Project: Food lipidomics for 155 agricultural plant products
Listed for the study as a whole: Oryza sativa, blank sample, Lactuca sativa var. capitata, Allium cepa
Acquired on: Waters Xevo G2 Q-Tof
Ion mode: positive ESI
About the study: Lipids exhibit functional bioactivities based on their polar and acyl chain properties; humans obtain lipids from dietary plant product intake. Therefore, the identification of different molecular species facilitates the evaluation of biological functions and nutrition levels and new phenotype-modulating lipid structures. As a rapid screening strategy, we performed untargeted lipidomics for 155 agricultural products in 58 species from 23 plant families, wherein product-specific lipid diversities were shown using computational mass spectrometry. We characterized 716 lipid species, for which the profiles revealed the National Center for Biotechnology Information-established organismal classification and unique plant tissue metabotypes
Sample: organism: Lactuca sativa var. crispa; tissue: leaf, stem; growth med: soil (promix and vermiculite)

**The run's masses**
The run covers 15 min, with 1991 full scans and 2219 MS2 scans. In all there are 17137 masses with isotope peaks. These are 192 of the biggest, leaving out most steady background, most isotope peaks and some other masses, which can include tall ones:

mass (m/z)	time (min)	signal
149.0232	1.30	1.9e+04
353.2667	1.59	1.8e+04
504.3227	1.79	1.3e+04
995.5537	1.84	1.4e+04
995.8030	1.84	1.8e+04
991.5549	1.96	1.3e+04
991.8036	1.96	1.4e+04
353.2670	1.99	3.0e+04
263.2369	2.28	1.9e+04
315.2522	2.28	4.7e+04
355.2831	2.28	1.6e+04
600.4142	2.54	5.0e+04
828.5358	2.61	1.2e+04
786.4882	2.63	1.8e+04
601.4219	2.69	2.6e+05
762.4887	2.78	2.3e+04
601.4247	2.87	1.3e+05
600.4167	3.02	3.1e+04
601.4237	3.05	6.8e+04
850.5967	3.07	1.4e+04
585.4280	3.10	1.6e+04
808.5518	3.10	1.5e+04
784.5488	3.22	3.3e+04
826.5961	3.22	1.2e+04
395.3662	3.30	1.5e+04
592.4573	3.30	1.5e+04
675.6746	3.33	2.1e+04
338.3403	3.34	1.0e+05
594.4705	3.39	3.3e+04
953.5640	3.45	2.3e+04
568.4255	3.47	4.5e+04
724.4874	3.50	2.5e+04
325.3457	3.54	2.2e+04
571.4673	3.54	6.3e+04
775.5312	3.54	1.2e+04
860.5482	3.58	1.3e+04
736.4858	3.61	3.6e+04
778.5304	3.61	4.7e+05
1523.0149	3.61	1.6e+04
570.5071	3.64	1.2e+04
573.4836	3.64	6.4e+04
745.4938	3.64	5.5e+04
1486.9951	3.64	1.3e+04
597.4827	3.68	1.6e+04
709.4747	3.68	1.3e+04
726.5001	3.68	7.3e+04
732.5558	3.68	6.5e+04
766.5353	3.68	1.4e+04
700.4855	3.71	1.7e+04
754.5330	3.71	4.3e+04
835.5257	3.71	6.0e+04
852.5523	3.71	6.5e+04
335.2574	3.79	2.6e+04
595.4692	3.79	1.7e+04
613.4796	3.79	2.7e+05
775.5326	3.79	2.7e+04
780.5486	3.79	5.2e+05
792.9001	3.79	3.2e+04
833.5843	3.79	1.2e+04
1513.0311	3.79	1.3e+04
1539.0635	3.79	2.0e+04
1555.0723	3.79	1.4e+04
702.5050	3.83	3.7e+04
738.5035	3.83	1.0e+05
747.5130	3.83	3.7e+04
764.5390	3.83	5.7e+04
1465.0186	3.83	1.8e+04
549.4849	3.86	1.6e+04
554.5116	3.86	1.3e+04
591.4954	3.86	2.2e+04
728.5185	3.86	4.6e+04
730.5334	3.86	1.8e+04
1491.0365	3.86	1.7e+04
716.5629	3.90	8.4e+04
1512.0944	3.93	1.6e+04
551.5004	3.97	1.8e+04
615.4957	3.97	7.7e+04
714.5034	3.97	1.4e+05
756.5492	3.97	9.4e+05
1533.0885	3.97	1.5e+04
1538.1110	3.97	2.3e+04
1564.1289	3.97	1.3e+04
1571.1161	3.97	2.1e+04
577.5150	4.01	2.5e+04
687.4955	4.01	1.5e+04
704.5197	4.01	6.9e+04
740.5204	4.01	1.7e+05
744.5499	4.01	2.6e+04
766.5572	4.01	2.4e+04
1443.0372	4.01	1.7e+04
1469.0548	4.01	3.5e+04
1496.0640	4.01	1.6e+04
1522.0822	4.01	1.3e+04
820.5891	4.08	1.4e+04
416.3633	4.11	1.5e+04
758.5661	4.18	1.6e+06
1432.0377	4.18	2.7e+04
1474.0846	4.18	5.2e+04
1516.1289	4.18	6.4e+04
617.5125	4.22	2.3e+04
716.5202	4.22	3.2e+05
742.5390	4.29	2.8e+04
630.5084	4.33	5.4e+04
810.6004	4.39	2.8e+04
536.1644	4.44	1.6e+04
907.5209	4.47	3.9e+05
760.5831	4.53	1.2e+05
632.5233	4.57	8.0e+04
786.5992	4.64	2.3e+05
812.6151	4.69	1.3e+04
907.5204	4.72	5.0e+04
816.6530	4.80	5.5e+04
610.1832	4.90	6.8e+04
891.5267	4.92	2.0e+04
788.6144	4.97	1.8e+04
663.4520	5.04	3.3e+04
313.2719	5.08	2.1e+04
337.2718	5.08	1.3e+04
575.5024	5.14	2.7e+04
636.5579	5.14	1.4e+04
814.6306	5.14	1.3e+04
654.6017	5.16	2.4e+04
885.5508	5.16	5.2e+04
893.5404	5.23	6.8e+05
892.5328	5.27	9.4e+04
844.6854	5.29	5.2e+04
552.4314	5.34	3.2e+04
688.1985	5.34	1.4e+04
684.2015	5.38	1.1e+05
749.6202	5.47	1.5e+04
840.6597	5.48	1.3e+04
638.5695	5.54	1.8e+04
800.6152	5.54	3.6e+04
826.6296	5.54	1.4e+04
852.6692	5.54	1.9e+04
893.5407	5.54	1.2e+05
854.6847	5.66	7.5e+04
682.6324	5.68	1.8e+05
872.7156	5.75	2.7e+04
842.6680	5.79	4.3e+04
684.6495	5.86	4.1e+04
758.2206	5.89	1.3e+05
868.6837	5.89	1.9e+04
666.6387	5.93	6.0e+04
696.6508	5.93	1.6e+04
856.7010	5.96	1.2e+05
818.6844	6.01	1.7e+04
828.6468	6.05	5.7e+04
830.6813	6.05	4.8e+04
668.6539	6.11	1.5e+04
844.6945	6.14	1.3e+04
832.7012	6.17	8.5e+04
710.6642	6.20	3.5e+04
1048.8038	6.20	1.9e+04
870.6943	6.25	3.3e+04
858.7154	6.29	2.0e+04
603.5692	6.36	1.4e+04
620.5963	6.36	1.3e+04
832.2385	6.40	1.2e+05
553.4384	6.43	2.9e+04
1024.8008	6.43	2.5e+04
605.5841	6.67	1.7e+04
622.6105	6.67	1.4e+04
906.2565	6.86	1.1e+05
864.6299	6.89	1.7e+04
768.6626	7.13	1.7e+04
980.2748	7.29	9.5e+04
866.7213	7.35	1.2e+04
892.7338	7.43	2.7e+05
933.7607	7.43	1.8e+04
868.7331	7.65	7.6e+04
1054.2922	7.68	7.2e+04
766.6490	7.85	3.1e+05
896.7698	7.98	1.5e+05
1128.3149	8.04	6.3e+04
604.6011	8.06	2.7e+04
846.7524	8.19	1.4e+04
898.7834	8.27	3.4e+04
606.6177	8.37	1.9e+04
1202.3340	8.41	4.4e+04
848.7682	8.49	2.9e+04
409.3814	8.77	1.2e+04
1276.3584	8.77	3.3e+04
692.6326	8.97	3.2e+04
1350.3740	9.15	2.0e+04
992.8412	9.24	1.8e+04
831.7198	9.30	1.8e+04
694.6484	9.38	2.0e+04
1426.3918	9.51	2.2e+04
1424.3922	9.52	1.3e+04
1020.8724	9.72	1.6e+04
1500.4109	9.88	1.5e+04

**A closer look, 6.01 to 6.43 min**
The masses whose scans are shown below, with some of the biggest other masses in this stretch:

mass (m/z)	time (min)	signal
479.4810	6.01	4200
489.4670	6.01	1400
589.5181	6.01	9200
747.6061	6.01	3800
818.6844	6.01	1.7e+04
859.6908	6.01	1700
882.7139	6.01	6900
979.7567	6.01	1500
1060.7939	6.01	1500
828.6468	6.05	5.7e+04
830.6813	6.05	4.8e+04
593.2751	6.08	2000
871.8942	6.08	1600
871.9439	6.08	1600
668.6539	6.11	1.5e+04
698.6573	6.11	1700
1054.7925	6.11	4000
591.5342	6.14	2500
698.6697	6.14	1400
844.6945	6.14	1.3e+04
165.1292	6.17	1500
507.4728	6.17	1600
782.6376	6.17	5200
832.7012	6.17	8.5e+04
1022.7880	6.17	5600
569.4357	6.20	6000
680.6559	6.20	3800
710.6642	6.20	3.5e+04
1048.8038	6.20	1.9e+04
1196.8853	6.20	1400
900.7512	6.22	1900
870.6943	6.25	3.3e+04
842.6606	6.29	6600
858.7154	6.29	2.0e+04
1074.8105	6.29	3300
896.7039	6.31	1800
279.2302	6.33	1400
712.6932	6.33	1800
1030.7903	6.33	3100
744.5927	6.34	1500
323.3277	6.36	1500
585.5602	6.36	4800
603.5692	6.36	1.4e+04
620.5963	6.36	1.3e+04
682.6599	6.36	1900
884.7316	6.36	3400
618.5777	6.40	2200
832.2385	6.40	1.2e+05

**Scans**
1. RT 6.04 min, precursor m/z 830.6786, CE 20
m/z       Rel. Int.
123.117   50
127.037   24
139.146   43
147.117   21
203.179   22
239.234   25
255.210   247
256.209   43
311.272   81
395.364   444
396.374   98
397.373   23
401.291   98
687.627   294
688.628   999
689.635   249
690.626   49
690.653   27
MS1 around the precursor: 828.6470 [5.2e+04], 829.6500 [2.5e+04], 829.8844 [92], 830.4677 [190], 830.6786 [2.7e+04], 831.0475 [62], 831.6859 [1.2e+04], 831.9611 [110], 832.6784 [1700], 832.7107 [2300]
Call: Tentative composition C51H92NO7+. Class: Steroids and steroid derivatives. A better scan would help confirm this.
Peak assignments:
- 123.117 = C9H15+
- 255.210 = C19H27+
- 311.272 = C23H35+
- 401.291 = C22H41O6+
- 687.627 = C45H83O4+
- 688.628 = C44H82NO4+
- 689.635 = C41H85O7+
- 690.626 = C40H84NO7+

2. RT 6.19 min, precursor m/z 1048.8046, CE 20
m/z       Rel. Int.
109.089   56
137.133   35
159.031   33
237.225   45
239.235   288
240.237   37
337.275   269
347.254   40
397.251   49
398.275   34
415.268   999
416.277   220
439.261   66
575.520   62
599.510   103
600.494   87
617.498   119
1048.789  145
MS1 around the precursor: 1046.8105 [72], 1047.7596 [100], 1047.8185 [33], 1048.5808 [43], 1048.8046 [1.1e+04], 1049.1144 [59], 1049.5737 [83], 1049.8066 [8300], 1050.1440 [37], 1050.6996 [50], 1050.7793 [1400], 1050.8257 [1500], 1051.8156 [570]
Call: Tentatively CCCCCC=CCC=CCCCCCCCC(=O)OCC(COC1OC(C(=O)O)C(O)C(O)C1OC(=O)CCCCCCCCCCCCCCC)OC(=O)CCCCCCCC=CCC=CCCCCC or a related isomer (C61H106O12, [M+NH4]+).
Peak assignments:
- 239.235 = C16H31O+
- 337.275 = C21H37O3+
- 397.251 = C29H33O+
- 415.268 = C22H39O7+
- 439.261 = C31H35O2+
- 617.498 = C35H69O8+

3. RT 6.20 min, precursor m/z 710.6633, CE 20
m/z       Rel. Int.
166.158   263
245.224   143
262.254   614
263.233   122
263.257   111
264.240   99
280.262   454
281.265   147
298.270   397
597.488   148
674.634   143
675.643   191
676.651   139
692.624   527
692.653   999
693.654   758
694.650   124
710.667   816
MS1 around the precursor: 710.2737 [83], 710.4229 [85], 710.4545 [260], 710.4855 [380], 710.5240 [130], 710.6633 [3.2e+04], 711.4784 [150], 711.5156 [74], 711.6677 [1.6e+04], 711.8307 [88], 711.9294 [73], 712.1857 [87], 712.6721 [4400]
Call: Tentatively the lipid Cer 44:1;O4 (C44H87NO5, [M+H]+).

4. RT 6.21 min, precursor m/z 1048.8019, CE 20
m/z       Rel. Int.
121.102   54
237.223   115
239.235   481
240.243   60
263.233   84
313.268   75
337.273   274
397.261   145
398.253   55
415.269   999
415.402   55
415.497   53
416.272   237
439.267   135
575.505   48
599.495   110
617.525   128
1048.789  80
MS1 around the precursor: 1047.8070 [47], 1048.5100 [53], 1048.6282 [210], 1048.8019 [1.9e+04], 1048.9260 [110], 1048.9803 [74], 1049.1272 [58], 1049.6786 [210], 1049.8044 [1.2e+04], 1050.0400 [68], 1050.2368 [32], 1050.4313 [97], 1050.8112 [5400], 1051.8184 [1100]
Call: Ion C61H110NO12+, likely [M+NH4]+ of C61H106O12; structure open. A better scan would help confirm this.
Chance of each structure for C61H106O12 [M+NH4]+:
- CCCCCC=CCC=CCCCCCCCC(=O)OCC(COC1OC(C(=O)O)C(O)C(O)C1OC(=O)CCCCCCCC=CCC=CCCCCC)OC(=O)CCCCCCCCCCCCCCC (0.12)
- CCCCCC=CCC=CCCCCCCCC(=O)OCC(COC1OC(C(=O)O)C(O)C(O)C1OC(=O)CCCCCCCCCCCCCCC)OC(=O)CCCCCCCC=CCC=CCCCCC (0.05)
- none of these (0.83)
Peak assignments:
- 121.102 = C9H13+
- 237.223 = C16H29O+
- 239.235 = C16H31O+
- 337.273 = C21H37O3+
- 398.253 = C21H36NO6+
- 415.269 = C22H39O7+
- 439.267 = C24H39O7+

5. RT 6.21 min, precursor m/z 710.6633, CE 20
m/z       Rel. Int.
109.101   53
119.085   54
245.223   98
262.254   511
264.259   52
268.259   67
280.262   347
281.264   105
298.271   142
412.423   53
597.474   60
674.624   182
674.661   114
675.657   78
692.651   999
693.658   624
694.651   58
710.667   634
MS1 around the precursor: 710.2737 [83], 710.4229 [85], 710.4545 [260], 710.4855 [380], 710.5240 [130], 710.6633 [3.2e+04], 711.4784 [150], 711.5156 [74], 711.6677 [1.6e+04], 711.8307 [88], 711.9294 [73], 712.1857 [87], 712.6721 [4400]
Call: Ion C44H88NO5+, likely [M+H]+ of C44H87NO5; structure open.
Peak assignments:
- 109.101 = C8H13+
- 119.085 = C9H11+
- 262.254 = C18H32N+
- 280.262 = C18H34NO+
- 692.651 = C44H86NO4+
- 710.667 = C44H88NO5+ (precursor)

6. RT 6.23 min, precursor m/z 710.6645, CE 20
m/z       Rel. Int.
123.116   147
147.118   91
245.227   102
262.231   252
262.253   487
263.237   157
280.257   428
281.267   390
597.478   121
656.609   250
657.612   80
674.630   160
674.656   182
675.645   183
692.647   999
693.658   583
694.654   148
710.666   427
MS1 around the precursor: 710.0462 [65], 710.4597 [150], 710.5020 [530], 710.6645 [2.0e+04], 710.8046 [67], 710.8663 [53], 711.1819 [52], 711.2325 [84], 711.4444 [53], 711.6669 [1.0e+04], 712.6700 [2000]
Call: Tentative composition C44H88NO5+. A better scan would help confirm this.

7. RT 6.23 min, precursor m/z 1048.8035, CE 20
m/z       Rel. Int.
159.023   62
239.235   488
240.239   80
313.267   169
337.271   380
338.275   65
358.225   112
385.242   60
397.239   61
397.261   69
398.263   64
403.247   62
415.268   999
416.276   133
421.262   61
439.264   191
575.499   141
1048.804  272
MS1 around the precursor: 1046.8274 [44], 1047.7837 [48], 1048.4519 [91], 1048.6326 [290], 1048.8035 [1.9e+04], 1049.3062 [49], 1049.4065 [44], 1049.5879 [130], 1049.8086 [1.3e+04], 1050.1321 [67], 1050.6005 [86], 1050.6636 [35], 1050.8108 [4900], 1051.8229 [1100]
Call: Ion C61H110NO12+, likely [M+NH4]+ of C61H106O12; structure open.
Chance of each structure for C61H106O12 [M+NH4]+:
- CCCCCC=CCC=CCCCCCCCC(=O)OCC(COC1OC(C(=O)O)C(O)C(O)C1OC(=O)CCCCCCCC=CCC=CCCCCC)OC(=O)CCCCCCCCCCCCCCC (0.14)
- CCCCCC=CCC=CCCCCCCCC(=O)OCC(COC1OC(C(=O)O)C(O)C(O)C1OC(=O)CCCCCCCCCCCCCCC)OC(=O)CCCCCCCC=CCC=CCCCCC (0.06)
- none of these (0.80)
Peak assignments:
- 239.235 = C16H31O+
- 337.271 = C21H37O3+
- 358.225 = C18H32NO6+
- 385.242 = C17H37O9+
- 397.239 = C25H33O4+
- 403.247 = C24H35O5+
- 415.268 = C22H39O7+
- 439.264 = C31H35O2+
- 1048.804 = C61H110NO12+ (precursor)

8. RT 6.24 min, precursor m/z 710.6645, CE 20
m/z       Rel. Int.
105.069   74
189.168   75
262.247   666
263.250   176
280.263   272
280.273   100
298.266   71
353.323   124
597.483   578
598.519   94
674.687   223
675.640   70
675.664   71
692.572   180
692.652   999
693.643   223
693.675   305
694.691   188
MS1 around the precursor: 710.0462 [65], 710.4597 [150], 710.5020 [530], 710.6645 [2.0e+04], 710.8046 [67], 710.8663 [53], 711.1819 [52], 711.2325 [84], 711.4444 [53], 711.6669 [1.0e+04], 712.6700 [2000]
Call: Tentatively the lipid Cer 44:1;O4 (C44H87NO5, [M+H]+).

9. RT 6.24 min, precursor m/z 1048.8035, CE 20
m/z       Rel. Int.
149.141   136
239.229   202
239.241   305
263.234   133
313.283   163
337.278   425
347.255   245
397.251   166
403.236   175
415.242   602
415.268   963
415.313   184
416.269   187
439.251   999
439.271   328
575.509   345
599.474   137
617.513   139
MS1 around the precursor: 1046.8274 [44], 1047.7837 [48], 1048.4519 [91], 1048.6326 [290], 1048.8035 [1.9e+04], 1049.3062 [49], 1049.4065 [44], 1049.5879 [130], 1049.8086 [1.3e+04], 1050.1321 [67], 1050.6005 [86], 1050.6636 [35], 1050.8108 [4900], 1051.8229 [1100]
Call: The ion is C61H110NO12+. A better scan would help confirm this.
Peak assignments:
- 397.251 = C29H33O+
- 415.242 = C32H31+
- 415.268 = C22H39O7+
- 439.271 = C24H39O7+
- 617.513 = C39H69O5+

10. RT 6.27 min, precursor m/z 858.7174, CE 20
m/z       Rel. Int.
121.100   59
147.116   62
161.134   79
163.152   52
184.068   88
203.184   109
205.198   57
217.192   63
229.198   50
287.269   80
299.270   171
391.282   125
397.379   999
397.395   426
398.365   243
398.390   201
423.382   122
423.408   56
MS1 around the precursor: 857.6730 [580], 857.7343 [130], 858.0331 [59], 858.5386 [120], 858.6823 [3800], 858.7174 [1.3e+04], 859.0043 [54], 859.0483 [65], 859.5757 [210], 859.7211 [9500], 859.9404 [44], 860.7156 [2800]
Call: Tentative composition C53H96NO7+. Class: Steroids and steroid derivatives.
Peak assignments:
- 121.100 = C9H13+
- 147.116 = C11H15+
- 391.282 = C24H39O4+
- 397.379 = C29H49+
- 398.365 = C24H48NO3+
- 423.382 = C27H51O3+

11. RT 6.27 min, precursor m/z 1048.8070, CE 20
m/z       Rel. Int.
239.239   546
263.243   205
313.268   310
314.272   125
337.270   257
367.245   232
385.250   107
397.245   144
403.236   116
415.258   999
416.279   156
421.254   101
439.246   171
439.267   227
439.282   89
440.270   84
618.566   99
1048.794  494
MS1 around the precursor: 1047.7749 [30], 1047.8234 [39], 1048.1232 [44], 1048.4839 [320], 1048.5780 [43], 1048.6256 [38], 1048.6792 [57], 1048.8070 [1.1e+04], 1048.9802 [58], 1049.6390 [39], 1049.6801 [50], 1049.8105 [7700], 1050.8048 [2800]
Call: The ion is C61H110NO12+. A better scan would help confirm this.
Peak assignments:
- 385.250 = C28H33O+
- 397.245 = C18H37O9+
- 416.279 = C25H38NO4+
- 421.254 = C31H33O+
- 439.246 = C27H35O5+
- 439.282 = C28H39O4+
- 1048.794 = C61H110NO12+ (precursor)

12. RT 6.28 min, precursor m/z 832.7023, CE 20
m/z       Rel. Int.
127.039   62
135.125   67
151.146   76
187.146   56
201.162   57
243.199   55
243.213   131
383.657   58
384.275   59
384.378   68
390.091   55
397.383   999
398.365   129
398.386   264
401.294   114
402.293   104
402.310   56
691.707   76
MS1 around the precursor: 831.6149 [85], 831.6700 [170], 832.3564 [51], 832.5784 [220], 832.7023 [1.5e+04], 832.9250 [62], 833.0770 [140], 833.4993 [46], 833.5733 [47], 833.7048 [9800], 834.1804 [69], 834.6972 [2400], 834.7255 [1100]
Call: Likely Sitoindoside I, CCCCCCCCCCCCCCCC(=O)OCC1OC(OC2CCC3(C)C(=CCC4C3CCC3(C)C(C(C)CCC(CC)C(C)C)CCC43)C2)C(O)C(O)C1O or a close isomer (C51H90O7, [M+NH4]+).
Chance of each structure for C51H90O7 [M+NH4]+:
- Sitoindoside I, CCCCCCCCCCCCCCCC(=O)OCC1OC(OC2CCC3(C)C(=CCC4C3CCC3(C)C(C(C)CCC(CC)C(C)C)CCC43)C2)C(O)C(O)C1O (0.23)
- CCC(CCC(C)C1CCC2C3CC=C4CC(OC5OC(COC(=O)CCCCCCCCCCCCC(C)C)C(O)C(O)C5O)CCC4(C)C3CCC12C)C(C)C (0.07)
- CCCCCCCCCCCCCCCC(=O)OC1C(OC2CCC3(C)C(=CCC4C3CCC3(C)C(C(C)CCC(CC)C(C)C)CCC43)C2)OC(CO)C(O)C1O (0.05)
- CCCCCCCCCCCCCCCC(=O)OC1C(O)C(CO)OC(OC2CCC3(C)C(=CCC4C3CCC3(C)C(C(C)CCC(CC)C(C)C)CCC43)C2)C1O (0.05)
- CCCCCCCCCCCCCCCC(=O)OC1C(CO)OC(OC2CCC3(C)C(=CCC4C3CCC3(C)C(C(C)CCC(CC)C(C)C)CCC43)C2)C(O)C1O (0.04)
- none of these (0.56)
Peak assignments:
- 127.039 = C6H7O3+
- 201.162 = C15H21+
- 384.275 = C21H38NO5+
- 397.383 = C29H49+
- 398.365 = C24H48NO3+
- 691.707 = C50H91+

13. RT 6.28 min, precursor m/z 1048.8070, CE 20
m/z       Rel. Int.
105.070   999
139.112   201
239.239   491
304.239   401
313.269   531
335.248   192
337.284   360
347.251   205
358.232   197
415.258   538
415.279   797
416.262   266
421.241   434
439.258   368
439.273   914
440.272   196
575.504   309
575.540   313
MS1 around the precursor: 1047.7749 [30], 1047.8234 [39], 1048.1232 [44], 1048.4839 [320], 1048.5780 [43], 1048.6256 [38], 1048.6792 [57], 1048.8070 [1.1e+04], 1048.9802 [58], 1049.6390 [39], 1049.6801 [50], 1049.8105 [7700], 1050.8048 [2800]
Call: The ion is C61H110NO12+. A better scan would help confirm this.
Peak assignments:
- 105.070 = C8H9+
- 139.112 = C9H15O+
- 239.239 = C16H31O+
- 421.241 = C20H37O9+

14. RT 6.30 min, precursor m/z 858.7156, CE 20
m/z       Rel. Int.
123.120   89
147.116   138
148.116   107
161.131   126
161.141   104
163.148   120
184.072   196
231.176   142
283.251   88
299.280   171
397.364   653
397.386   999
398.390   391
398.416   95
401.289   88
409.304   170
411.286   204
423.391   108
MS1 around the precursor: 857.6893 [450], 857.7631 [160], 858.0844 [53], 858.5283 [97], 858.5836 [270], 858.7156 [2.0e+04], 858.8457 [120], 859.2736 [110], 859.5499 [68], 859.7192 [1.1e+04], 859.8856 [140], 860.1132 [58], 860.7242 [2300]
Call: Ion C53H96NO7+, likely [M+NH4]+ of C53H92O7; structure open. Class: Steroids and steroid derivatives.
Chance of each structure for C53H92O7 [M+NH4]+:
- Sitoindoside II, CCCCCCCCC=CCCCCCCCC(=O)OCC1OC(OC2CCC3(C)C(=CCC4C3CCC3(C)C(C(C)CCC(CC)C(C)C)CCC43)C2)C(O)C(O)C1O (0.26)
- CCCCCCCCCC=CCCCCCCCC(=O)OCC1OC(OC2CCC3(C)C(=CCC4C3CCC3(C)C(C(C)CCC(C)C(C)C)CCC43)C2)C(O)C(O)C1O (0.06)
- CCCCCCCCCCCCCCCCCCC(=O)OCC1OC(OC2CCC3(C)C(=CCC4C3CCC3(C)C(C(C)C=CC(C)C(C)C)CCC43)C2)C(O)C(O)C1O (0.04)
- none of these (0.64)
Peak assignments:
- 147.116 = C11H15+
- 163.148 = C12H19+
- 231.176 = C16H23O+
- 397.364 = C25H49O3+
- 397.386 = C29H49+
- 401.289 = C22H41O6+
- 411.286 = C27H39O3+

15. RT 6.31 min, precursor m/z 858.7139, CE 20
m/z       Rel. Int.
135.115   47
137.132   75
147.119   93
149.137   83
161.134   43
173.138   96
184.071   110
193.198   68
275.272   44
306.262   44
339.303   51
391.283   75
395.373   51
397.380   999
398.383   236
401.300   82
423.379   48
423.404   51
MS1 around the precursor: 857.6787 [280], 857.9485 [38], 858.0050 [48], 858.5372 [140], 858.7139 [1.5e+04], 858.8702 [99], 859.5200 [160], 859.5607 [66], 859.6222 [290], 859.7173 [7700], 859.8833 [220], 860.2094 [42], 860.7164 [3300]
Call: Ion C53H96NO7+, likely [M+NH4]+ of C53H92O7; structure open. Class: Steroids and steroid derivatives.
Chance of each structure for C53H92O7 [M+NH4]+:
- Sitoindoside II, CCCCCCCCC=CCCCCCCCC(=O)OCC1OC(OC2CCC3(C)C(=CCC4C3CCC3(C)C(C(C)CCC(CC)C(C)C)CCC43)C2)C(O)C(O)C1O (0.22)
- CCCCCCCCCC=CCCCCCCCC(=O)OCC1OC(OC2CCC3(C)C(=CCC4C3CCC3(C)C(C(C)CCC(C)C(C)C)CCC43)C2)C(O)C(O)C1O (0.05)
- CC=C(CCC(C)C1CCC2C3CC=C4CC(OC5OC(COC(=O)CCCCCCCCCCCCCCCCC)C(O)C(O)C5O)CCC4(C)C3CCC12C)C(C)C (0.03)
- none of these (0.70)
Peak assignments:
- 137.132 = C10H17+
- 161.134 = C12H17+
- 275.272 = C20H35+
- 306.262 = C16H36NO4+
- 339.303 = C25H39+
- 391.283 = C24H39O4+
- 397.380 = C29H49+

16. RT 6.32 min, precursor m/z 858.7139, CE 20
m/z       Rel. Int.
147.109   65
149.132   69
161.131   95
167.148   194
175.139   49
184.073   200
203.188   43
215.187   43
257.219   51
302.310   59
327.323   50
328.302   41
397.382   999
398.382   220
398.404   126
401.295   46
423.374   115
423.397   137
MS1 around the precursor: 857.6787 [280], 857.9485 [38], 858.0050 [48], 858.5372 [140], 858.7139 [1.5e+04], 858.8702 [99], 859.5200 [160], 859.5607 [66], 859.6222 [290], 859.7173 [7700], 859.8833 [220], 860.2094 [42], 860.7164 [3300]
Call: Ion C53H96NO7+, likely [M+NH4]+ of C53H92O7; structure open.
Peak assignments:
- 149.132 = C11H17+
- 327.323 = C21H43O2+
- 328.302 = C23H38N+
- 397.382 = C29H49+
- 423.397 = C31H51+

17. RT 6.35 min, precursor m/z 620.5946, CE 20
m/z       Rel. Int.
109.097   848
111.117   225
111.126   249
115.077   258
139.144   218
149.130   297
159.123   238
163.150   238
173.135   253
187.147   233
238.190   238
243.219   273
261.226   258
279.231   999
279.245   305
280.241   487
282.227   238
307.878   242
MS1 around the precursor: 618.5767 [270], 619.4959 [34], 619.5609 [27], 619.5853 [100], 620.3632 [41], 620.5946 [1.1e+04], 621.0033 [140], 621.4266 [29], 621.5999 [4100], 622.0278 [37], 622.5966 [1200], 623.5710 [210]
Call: Fragments with one fitting formula: 159.123 C6H15N4O+, 111.117 C8H15+. No formula scored well. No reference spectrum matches.

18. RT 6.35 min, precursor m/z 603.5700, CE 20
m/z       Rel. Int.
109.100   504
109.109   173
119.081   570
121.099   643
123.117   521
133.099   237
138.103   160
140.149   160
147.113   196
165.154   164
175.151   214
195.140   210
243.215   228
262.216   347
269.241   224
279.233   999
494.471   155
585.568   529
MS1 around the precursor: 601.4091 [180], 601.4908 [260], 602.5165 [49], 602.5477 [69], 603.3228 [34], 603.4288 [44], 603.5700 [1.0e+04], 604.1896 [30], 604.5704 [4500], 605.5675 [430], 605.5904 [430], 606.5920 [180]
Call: Fragments with one fitting formula: 123.117 C9H15+. No formula scored well. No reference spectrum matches.

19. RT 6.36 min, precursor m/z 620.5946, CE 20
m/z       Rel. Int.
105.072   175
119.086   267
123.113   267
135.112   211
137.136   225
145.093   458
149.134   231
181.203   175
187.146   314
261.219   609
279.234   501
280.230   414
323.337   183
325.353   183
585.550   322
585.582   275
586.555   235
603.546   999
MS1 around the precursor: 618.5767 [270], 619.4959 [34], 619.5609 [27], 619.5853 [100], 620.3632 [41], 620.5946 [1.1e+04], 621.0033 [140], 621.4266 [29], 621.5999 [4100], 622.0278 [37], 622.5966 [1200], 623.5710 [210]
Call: Fragments with one fitting formula: 149.134 C11H17+, 119.086 C9H11+. No formula scored well. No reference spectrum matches.

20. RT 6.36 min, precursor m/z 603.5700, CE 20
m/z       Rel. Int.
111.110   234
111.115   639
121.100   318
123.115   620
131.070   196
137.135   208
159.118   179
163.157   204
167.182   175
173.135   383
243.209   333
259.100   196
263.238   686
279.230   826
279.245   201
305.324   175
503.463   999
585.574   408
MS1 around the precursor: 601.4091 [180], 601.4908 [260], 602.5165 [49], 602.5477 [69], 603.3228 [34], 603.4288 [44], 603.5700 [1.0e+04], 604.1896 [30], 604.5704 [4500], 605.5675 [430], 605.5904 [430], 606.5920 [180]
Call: Fragments with one fitting formula: 159.118 C12H15+. No formula scored well. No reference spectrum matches.

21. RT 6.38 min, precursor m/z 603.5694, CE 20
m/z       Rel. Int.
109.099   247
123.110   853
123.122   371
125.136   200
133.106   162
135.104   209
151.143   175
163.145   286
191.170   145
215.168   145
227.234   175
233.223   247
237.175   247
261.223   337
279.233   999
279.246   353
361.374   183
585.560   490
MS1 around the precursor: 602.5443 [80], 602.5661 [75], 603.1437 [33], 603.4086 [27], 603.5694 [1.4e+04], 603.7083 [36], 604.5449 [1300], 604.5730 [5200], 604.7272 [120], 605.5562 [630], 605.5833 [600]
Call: Neutral losses: H2O to 585.560. No formula scored well. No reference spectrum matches.

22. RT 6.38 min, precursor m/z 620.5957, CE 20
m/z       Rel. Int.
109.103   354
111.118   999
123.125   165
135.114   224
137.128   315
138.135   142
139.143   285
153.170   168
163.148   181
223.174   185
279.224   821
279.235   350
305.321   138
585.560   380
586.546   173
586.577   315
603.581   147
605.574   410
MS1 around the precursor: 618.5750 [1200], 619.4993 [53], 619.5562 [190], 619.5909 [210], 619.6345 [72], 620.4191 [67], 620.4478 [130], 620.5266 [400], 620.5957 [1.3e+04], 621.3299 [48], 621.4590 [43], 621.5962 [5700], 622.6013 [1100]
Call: Neutral losses: H2O + NH3 to 585.560. Fragments with one fitting formula: 163.148 C12H19+, 111.118 C8H15+. No formula scored well. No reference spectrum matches.

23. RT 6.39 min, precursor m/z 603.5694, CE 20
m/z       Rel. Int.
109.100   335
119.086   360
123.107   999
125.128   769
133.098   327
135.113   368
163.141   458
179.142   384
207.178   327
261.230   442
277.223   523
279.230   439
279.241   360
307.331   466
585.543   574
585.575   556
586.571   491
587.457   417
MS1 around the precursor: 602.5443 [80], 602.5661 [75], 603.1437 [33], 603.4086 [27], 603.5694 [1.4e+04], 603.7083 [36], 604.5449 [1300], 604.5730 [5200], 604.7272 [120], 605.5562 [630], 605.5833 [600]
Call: Fragments with one fitting formula: 119.086 C9H11+. No formula scored well. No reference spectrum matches.

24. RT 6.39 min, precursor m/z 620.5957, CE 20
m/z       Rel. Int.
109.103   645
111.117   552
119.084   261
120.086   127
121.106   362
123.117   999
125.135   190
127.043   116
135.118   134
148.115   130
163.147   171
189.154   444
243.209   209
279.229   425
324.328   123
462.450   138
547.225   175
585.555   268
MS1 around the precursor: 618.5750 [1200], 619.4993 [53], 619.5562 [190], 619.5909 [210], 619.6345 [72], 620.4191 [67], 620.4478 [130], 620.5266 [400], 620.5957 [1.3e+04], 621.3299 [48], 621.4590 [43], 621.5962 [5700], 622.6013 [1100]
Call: Tentative composition C40H78NO3+.

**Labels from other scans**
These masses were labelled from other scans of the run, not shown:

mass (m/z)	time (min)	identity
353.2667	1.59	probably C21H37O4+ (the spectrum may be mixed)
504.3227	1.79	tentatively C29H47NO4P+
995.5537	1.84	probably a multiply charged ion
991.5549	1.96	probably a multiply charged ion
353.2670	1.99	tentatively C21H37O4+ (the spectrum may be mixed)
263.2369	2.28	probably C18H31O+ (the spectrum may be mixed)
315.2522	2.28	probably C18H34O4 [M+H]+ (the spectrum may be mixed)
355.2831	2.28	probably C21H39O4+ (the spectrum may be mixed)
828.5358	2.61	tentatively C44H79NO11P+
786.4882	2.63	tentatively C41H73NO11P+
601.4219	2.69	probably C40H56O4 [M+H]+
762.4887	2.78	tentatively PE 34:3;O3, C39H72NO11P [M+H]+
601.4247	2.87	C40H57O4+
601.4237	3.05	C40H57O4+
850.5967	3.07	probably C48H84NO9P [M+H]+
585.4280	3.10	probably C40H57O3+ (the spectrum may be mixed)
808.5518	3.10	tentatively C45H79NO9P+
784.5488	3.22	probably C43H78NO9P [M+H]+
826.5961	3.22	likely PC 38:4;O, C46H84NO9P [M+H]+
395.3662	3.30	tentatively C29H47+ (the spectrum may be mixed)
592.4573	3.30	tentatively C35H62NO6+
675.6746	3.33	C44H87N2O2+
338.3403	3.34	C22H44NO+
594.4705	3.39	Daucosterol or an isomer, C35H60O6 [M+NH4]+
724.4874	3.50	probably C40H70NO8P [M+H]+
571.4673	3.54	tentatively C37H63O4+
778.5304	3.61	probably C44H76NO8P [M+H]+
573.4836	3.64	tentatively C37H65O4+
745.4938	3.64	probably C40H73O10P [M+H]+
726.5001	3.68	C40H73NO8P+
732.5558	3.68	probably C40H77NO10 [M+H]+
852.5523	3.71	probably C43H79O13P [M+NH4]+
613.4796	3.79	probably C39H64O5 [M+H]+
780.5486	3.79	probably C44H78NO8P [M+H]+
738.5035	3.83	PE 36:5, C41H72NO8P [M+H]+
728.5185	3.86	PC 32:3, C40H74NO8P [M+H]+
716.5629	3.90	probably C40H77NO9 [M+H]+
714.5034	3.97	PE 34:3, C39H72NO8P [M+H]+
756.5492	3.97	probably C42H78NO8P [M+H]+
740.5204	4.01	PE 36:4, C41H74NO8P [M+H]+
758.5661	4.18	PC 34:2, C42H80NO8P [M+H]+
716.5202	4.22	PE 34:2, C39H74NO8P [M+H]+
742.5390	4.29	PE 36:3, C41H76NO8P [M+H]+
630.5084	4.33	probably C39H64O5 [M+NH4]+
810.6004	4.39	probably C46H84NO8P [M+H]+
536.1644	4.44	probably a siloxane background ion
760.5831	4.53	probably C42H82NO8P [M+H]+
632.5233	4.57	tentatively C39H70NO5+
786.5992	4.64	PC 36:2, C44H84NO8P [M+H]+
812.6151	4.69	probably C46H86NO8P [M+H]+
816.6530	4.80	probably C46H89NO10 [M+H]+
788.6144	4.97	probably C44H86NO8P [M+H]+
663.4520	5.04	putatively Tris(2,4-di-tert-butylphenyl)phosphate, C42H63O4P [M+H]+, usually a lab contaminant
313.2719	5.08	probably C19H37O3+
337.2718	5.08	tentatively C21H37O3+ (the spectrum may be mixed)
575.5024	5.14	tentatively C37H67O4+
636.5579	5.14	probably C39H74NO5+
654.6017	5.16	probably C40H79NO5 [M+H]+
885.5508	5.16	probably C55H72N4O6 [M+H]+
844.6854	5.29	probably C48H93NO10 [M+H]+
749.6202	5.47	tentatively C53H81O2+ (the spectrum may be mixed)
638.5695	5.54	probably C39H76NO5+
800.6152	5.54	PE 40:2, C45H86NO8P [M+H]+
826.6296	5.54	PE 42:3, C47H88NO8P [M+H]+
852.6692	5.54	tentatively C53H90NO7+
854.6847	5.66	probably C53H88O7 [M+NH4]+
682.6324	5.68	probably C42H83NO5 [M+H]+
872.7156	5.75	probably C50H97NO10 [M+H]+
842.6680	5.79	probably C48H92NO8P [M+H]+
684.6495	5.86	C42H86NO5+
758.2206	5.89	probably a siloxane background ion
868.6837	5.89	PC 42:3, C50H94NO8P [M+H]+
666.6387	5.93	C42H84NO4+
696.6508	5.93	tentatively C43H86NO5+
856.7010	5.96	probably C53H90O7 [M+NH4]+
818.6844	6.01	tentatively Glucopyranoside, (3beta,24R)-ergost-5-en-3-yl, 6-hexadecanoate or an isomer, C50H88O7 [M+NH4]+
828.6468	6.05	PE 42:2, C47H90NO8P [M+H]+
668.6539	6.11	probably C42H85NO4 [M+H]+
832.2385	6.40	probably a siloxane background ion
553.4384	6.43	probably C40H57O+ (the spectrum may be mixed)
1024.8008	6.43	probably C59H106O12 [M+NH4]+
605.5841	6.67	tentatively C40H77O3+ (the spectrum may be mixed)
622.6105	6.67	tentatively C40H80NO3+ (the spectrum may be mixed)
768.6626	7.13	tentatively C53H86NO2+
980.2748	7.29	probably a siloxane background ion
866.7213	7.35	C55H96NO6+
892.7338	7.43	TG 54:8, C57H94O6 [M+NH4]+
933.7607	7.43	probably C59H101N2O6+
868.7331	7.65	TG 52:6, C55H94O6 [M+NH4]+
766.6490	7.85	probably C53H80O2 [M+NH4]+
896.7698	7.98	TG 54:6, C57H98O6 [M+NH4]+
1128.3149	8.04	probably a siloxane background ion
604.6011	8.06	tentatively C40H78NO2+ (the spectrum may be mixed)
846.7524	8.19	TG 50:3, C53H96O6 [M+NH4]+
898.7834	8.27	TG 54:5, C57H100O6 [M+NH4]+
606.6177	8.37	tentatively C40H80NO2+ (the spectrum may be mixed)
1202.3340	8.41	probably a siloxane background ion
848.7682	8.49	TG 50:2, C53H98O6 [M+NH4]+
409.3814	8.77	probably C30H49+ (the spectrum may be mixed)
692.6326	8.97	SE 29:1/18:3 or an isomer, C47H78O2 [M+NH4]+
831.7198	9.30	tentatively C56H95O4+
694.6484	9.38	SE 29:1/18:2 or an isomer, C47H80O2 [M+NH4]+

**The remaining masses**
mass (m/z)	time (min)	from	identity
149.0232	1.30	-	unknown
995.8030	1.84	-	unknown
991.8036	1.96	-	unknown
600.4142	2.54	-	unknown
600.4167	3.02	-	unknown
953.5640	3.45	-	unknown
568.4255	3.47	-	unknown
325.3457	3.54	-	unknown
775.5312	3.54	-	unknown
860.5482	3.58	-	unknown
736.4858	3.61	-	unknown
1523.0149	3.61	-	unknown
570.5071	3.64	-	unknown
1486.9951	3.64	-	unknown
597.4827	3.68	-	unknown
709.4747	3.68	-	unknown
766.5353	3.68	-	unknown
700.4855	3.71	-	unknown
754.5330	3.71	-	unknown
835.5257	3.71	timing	probably [M+H]+ of the molecule that gives 852.5523 (C43H79O13P)
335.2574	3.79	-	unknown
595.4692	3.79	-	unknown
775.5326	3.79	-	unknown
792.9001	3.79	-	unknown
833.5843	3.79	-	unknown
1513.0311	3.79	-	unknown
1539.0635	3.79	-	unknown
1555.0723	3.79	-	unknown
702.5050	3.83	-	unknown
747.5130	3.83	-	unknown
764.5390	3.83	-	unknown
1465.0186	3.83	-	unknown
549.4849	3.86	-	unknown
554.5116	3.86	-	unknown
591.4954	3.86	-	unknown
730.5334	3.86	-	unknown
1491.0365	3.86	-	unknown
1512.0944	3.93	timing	probably [2M+H]+ of the molecule that gives 756.5492 (C42H78NO8P)
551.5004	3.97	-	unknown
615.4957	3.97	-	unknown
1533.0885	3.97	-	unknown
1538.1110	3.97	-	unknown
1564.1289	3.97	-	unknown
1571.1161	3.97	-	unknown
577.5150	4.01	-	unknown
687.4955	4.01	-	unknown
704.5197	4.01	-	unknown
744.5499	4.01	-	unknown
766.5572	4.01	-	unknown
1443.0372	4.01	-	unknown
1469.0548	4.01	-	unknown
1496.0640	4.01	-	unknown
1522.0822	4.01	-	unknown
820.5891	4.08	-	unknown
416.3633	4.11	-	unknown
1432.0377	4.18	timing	probably [2M+H]+ of the molecule that gives 716.5202 (PE 34:2)
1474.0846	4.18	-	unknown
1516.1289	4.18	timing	probably [2M+H]+ of the molecule that gives 758.5661 (PC 34:2)
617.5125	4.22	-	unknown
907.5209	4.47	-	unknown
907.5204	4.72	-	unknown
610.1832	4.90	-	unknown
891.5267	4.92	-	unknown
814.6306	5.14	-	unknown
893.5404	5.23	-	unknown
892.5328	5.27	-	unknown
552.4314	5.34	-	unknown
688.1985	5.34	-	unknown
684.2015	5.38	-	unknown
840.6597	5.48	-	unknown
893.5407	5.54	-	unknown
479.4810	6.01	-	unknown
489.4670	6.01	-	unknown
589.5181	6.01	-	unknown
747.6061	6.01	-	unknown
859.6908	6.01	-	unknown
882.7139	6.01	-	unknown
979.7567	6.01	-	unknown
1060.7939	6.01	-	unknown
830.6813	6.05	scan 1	tentatively C51H92NO7+
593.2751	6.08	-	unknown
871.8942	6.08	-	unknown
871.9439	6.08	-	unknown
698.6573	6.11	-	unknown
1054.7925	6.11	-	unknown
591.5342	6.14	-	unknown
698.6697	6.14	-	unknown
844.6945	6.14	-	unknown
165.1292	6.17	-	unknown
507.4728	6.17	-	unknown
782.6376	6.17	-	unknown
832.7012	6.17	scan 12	likely Sitoindoside I or an isomer, C51H90O7 [M+NH4]+
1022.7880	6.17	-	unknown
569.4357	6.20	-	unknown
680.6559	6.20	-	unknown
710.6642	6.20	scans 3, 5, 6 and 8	tentatively Cer 44:1;O4, C44H87NO5 [M+H]+
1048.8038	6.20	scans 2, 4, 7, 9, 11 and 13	tentatively CCCCCC=CCC=CCCCCCCCC(=O)OCC(COC1OC(C(=O)O)C(O)C(O)C1OC(=O)CCCCCCCCCCCCCCC)OC(=O)CCCCCCCC=CCC=CCCCCC or an isomer, C61H106O12 [M+NH4]+
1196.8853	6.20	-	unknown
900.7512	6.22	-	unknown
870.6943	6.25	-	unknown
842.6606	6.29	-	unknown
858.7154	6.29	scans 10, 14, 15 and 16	probably C53H92O7 [M+NH4]+
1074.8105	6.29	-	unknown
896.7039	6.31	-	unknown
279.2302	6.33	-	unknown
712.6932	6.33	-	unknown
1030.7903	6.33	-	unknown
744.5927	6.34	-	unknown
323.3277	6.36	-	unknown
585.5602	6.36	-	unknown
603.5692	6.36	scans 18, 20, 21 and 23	unknown
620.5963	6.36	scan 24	tentatively C40H78NO3+
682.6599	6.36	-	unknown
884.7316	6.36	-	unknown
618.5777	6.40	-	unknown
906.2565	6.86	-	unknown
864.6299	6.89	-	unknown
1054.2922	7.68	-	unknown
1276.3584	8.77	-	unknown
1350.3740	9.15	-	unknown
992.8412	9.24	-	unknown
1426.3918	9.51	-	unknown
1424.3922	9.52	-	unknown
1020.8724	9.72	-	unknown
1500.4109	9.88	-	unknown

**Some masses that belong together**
- At 3.71 min, 2 masses probably come from one molecule, C43H79O13P: 852.5523 [M+NH4]+ and 835.5257 [M+H]+.
- At 3.97 min, 2 masses probably come from one molecule, C42H78NO8P: 756.5492 [M+H]+ and 1512.0944 [2M+H]+.
- At 4.18 min, 2 masses probably come from one molecule, PC 34:2 (C42H80NO8P): 758.5661 [M+H]+ and 1516.1289 [2M+H]+.
- At 4.22 min, 2 masses probably come from one molecule, PE 34:2 (C39H74NO8P): 716.5202 [M+H]+ and 1432.0377 [2M+H]+.